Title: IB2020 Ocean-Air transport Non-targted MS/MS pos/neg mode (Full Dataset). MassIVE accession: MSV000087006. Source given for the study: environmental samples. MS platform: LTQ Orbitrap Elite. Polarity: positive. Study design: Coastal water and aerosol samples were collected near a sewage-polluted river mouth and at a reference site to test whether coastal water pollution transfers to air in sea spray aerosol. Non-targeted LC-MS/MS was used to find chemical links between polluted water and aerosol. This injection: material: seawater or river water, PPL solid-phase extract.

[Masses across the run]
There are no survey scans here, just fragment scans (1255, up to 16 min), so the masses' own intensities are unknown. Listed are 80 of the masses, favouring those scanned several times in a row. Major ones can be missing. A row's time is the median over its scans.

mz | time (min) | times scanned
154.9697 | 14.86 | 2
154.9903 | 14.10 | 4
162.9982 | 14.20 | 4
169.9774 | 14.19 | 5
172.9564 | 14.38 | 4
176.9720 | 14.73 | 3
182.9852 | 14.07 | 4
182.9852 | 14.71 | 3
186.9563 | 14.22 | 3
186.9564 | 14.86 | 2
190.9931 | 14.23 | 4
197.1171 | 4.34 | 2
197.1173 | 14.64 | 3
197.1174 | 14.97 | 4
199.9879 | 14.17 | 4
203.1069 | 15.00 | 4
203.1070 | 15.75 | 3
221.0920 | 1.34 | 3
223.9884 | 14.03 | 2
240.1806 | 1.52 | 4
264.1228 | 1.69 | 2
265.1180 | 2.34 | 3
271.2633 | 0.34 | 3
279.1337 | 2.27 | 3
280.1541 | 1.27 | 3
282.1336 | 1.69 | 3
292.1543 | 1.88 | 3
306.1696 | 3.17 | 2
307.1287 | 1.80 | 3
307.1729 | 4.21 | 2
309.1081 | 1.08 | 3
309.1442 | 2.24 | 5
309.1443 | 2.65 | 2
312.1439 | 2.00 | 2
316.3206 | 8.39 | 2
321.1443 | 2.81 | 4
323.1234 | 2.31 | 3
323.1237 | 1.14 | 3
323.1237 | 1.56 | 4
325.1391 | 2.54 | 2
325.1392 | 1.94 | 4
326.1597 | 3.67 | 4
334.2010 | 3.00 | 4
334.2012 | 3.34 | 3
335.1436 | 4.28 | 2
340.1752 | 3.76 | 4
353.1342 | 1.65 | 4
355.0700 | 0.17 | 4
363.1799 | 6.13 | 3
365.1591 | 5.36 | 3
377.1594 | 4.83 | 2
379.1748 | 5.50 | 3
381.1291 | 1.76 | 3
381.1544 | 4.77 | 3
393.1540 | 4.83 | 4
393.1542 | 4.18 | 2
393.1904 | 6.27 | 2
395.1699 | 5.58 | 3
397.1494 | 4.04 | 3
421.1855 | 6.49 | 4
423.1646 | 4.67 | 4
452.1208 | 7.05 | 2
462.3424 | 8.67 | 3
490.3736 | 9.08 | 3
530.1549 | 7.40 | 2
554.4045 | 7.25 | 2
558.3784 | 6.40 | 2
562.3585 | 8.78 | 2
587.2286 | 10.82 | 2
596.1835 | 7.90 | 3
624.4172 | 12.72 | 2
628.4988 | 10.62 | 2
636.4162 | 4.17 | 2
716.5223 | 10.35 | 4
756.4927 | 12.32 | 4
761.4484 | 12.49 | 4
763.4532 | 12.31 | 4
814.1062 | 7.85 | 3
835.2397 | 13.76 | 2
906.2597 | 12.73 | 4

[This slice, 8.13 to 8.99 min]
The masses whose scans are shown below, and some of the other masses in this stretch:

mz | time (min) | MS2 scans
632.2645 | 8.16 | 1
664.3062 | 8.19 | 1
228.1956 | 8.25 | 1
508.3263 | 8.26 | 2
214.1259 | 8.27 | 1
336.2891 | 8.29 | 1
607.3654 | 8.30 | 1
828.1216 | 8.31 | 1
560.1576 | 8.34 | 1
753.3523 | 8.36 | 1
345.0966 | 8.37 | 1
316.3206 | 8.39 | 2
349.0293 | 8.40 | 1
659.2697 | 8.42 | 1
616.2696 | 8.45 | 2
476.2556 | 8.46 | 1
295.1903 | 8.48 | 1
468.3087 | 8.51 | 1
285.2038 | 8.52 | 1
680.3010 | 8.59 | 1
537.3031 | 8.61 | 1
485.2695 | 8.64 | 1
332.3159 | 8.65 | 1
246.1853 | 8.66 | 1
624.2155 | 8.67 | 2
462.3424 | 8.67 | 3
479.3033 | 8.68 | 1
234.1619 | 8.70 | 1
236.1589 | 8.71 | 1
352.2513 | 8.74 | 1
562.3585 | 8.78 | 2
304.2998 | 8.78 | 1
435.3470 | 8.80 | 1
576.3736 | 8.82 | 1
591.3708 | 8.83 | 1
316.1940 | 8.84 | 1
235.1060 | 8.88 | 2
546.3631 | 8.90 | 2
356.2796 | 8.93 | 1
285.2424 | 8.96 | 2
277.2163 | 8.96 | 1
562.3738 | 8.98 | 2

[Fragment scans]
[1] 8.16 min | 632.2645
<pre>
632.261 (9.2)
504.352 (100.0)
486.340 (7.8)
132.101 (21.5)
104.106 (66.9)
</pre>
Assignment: Fragments with one fitting formula: 132.101 C6H14NO2+, 104.106 C5H14NO+. Often a marker: 104.106 (choline); isomers are possible.

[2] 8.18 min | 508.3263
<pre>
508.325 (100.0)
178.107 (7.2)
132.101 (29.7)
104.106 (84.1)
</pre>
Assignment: Ion formula C28H46NO7+; adduct and structure open. (p = 0.93).
Annotated peaks: 104.106 C5H14NO+; 132.101 C6H14NO2+; 178.107 C7H16NO4+; 508.325 precursor

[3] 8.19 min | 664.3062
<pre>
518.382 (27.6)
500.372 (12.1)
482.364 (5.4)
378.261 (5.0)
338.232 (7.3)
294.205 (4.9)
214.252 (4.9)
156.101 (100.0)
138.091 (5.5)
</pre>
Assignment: Fragments with one fitting formula: 156.101 C8H14NO2+, 138.091 C8H12NO+.

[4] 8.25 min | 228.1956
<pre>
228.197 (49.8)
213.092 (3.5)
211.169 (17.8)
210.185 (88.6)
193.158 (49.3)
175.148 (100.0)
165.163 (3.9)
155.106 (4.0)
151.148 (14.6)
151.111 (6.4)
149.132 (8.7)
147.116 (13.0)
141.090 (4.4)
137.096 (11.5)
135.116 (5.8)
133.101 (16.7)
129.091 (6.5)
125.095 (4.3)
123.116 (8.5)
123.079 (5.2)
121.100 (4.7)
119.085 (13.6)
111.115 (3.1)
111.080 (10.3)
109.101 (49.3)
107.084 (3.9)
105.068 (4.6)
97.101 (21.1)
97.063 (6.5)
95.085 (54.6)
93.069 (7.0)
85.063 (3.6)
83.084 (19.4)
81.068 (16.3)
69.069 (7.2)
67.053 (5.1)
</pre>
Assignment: Ion formula C13H26NO2+; adduct and structure open. (p = 1.00). Class: Fatty Acyls.
Annotated peaks: 93.069 C7H9+; 95.085 C7H11+; 97.101 C7H13+; 109.101 C8H13+; 111.080 C7H11O+; 119.085 C9H11+; 121.100 C9H13+; 123.079 C8H11O+; 123.116 C9H15+; 125.095 C8H13O+; 129.091 C7H13O2+ loss of C6H13N; 133.101 C10H13+; 135.116 C10H15+; 141.090 C8H13O2+ loss of C5H13N; 147.116 C11H15+; 149.132 C11H17+; 151.111 C10H15O+; 151.148 C11H19+ loss of C2H7NO2; 155.106 C9H15O2+ loss of C4H11N; 175.148 C13H19+ loss of 2 H2O + NH3; 193.158 C13H21O+ loss of H2O + NH3; 210.185 C13H24NO+ loss of H2O; 211.169 C13H23O2+ loss of NH3; 228.197 precursor

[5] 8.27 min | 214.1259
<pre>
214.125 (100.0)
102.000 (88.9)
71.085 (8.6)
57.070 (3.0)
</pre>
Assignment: C11H19NOS, seen as [M+H]+; assigned to Octhilinone, CCCCCCCCn1sccc1=O. (p = 0.97).
Annotated peaks: 71.085 C5H11+ (piece *CCCCC); 102.000 C3H4NOS+; 214.125 precursor
Chance of each structure for C11H19NOS [M+H]+: Octhilinone, CCCCCCCCn1sccc1=O, p=0.97; not listed, p=0.03

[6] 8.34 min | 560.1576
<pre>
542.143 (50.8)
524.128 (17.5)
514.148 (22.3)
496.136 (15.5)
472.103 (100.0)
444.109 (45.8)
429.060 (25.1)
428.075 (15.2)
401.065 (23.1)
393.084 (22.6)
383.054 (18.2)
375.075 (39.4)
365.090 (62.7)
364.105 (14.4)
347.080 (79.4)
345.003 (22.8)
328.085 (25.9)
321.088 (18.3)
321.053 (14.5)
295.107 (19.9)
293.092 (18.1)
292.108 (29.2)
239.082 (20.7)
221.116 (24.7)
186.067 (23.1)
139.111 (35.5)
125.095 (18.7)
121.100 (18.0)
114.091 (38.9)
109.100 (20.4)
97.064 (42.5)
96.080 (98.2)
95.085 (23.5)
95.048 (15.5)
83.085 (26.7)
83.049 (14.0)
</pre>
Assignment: Fragments with one fitting formula: 139.111 C9H15O+, 114.091 C6H12NO+, 109.100 C8H13+, 97.064 C6H9O+, 96.080 C6H10N+, 95.085 C7H11+, 95.048 C6H7O+, 83.085 C6H11+, 83.049 C5H7O+.

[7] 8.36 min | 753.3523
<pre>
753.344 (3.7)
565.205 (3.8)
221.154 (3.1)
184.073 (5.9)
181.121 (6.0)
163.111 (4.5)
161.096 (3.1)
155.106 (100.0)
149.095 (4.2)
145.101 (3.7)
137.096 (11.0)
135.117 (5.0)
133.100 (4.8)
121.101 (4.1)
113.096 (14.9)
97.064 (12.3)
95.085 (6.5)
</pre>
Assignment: Fragments with one fitting formula: 155.106 C9H15O2+, 137.096 C9H13O+, 113.096 C7H13O+, 97.064 C6H9O+, 95.085 C7H11+.

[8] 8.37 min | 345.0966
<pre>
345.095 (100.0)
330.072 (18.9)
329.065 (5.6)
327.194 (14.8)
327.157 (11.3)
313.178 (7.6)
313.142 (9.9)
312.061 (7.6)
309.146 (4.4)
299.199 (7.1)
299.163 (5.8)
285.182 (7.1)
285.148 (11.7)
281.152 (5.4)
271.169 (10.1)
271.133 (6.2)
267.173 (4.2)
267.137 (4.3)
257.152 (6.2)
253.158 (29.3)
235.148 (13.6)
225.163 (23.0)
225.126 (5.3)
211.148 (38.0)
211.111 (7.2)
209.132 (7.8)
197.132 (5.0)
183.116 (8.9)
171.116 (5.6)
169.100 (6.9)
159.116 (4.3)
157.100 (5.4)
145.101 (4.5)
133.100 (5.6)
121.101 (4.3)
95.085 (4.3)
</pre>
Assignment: Ion C18H17O7+, likely [M+H]+ of C18H16O7; structure open.

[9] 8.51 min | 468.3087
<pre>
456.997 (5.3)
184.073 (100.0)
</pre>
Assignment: Ion formula C22H47NO7P+; adduct and structure open. (p = 0.92). Class: Glycerophospholipids. This scan alone may not settle the call.
Annotated peaks: 184.073 C5H15NO4P+

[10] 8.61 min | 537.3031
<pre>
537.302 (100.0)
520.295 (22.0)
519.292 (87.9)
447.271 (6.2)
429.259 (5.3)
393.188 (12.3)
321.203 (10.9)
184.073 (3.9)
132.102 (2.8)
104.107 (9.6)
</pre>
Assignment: Ion C27H46NaO9+, likely [M+Na]+ of C27H46O9; structure open. (p = 0.97).
Annotated peaks: 321.203 C17H30NaO4+; 393.188 C19H30NaO7+; 429.259 C24H38NaO5+; 519.292 C27H44NaO8+ loss of H2O; 537.302 precursor

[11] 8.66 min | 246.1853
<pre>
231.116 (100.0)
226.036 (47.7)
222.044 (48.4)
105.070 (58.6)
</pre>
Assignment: Ion formula probably C16H24NO+.

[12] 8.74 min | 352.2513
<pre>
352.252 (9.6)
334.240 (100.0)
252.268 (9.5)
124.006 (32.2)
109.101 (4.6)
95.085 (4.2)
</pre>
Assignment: Ion C17H38NO4S+, likely [M+H]+ of C17H37NO4S; structure open. (p = 0.99). Class: Organic sulfonic acids and derivatives.
Annotated peaks: 95.085 C7H11+; 109.101 C8H13+; 124.006 C2H6NO3S+; 252.268 C17H34N+; 334.240 C17H36NO3S+ loss of H2O; 352.252 precursor

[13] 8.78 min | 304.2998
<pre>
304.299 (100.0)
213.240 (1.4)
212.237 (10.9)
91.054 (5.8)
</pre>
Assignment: [M]+ of C21H38N: Benzododecinium, CCCCCCCCCCCC[N+](C)(C)Cc1ccccc1, or an isomer much like it. (p = 0.96). Class: Benzene and substituted derivatives.
Annotated peaks: 91.054 C7H7+; 212.237 C14H30N+ loss of C7H8; 304.299 precursor

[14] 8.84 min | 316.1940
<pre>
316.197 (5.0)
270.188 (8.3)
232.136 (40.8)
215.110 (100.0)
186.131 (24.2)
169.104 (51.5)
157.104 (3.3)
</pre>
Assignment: Ion C16H30NO3S+, likely [M+H]+ of C16H29NO3S; structure open. (p = 0.93).
Annotated peaks: 169.104 C10H17S+; 186.131 C10H20NS+; 215.110 C11H19O2S+; 232.136 C11H22NO2S+ loss of C5H8O; 270.188 C15H28NOS+ loss of CH2O2; 316.197 precursor

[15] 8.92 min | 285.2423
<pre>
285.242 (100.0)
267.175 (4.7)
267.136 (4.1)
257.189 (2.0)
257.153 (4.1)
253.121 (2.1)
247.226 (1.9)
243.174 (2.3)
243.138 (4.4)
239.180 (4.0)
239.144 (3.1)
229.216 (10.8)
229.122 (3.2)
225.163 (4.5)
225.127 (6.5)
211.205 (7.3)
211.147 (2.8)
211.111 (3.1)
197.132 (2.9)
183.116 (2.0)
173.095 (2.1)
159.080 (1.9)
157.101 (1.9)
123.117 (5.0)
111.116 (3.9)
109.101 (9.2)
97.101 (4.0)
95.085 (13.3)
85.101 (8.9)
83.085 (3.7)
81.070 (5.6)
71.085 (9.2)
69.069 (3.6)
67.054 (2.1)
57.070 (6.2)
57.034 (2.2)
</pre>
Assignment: Ion formula C17H33O3+; adduct and structure open. (p = 1.00).
Annotated peaks: 57.034 C3H5O+; 57.070 C4H9+; 67.054 C5H7+; 69.069 C5H9+; 71.085 C5H11+; 81.070 C6H9+; 83.085 C6H11+; 85.101 C6H13+; 95.085 C7H11+; 97.101 C7H13+; 109.101 C8H13+; 111.116 C8H15+; 123.117 C9H15+; 211.205 C14H27O+ loss of C3H6O2; 229.216 C14H29O2+ loss of C3H4O; 247.226 C14H31O3+ loss of C3H2; 285.242 precursor

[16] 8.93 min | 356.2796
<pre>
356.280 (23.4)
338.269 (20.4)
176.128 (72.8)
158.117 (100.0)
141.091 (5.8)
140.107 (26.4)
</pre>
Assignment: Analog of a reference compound (CC(C)CC1NC(=O)CCCCCCCC(C)OC(=O)CC1O); mass difference +28.0313, +C2H4. 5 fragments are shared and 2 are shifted. That gives C20H37NO4 ([M+H]+). The link is tentative.
Annotated peaks: 140.107 C8H14NO+; 158.117 C8H16NO2+; 176.128 C8H18NO3+; 338.269 C20H36NO3+ loss of H2O; 356.280 precursor

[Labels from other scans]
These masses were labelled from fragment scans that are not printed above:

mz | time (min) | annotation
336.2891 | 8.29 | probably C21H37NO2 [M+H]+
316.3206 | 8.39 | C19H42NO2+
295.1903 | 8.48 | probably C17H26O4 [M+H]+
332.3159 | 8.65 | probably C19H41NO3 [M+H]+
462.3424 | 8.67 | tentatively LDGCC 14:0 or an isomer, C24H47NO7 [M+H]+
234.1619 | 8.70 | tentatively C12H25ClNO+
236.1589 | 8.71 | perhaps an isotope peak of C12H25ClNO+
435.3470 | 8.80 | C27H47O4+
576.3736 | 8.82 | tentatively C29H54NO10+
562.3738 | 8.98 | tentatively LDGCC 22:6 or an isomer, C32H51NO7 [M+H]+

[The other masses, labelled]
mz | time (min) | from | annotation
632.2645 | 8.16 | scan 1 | not assigned
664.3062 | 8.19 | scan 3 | not assigned
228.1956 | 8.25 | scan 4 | C13H26NO2+
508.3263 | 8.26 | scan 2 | C28H46NO7+
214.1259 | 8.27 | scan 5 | Octhilinone, C11H19NOS [M+H]+, usually a lab contaminant
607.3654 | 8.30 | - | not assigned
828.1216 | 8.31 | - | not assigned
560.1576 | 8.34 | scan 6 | not assigned
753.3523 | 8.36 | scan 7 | not assigned
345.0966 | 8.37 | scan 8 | probably C18H16O7 [M+H]+
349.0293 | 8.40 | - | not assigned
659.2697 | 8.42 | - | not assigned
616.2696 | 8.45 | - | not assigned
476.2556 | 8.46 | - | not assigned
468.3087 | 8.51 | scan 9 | probably C22H47NO7P+
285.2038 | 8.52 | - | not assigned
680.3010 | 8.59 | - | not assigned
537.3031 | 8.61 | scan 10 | probably C27H46O9 [M+Na]+
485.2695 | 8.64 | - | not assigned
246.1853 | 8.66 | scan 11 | tentatively C16H24NO+
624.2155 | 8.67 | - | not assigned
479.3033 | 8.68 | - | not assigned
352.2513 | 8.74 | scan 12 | probably C17H37NO4S [M+H]+
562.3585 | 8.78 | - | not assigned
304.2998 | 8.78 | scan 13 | Benzododecinium or an isomer, C21H38N [M]+, usually a lab contaminant
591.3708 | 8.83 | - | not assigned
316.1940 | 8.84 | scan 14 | probably C16H29NO3S [M+H]+
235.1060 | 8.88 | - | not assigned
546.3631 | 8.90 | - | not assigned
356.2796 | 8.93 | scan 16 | probably C20H37NO4 [M+H]+
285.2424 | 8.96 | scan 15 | C17H33O3+
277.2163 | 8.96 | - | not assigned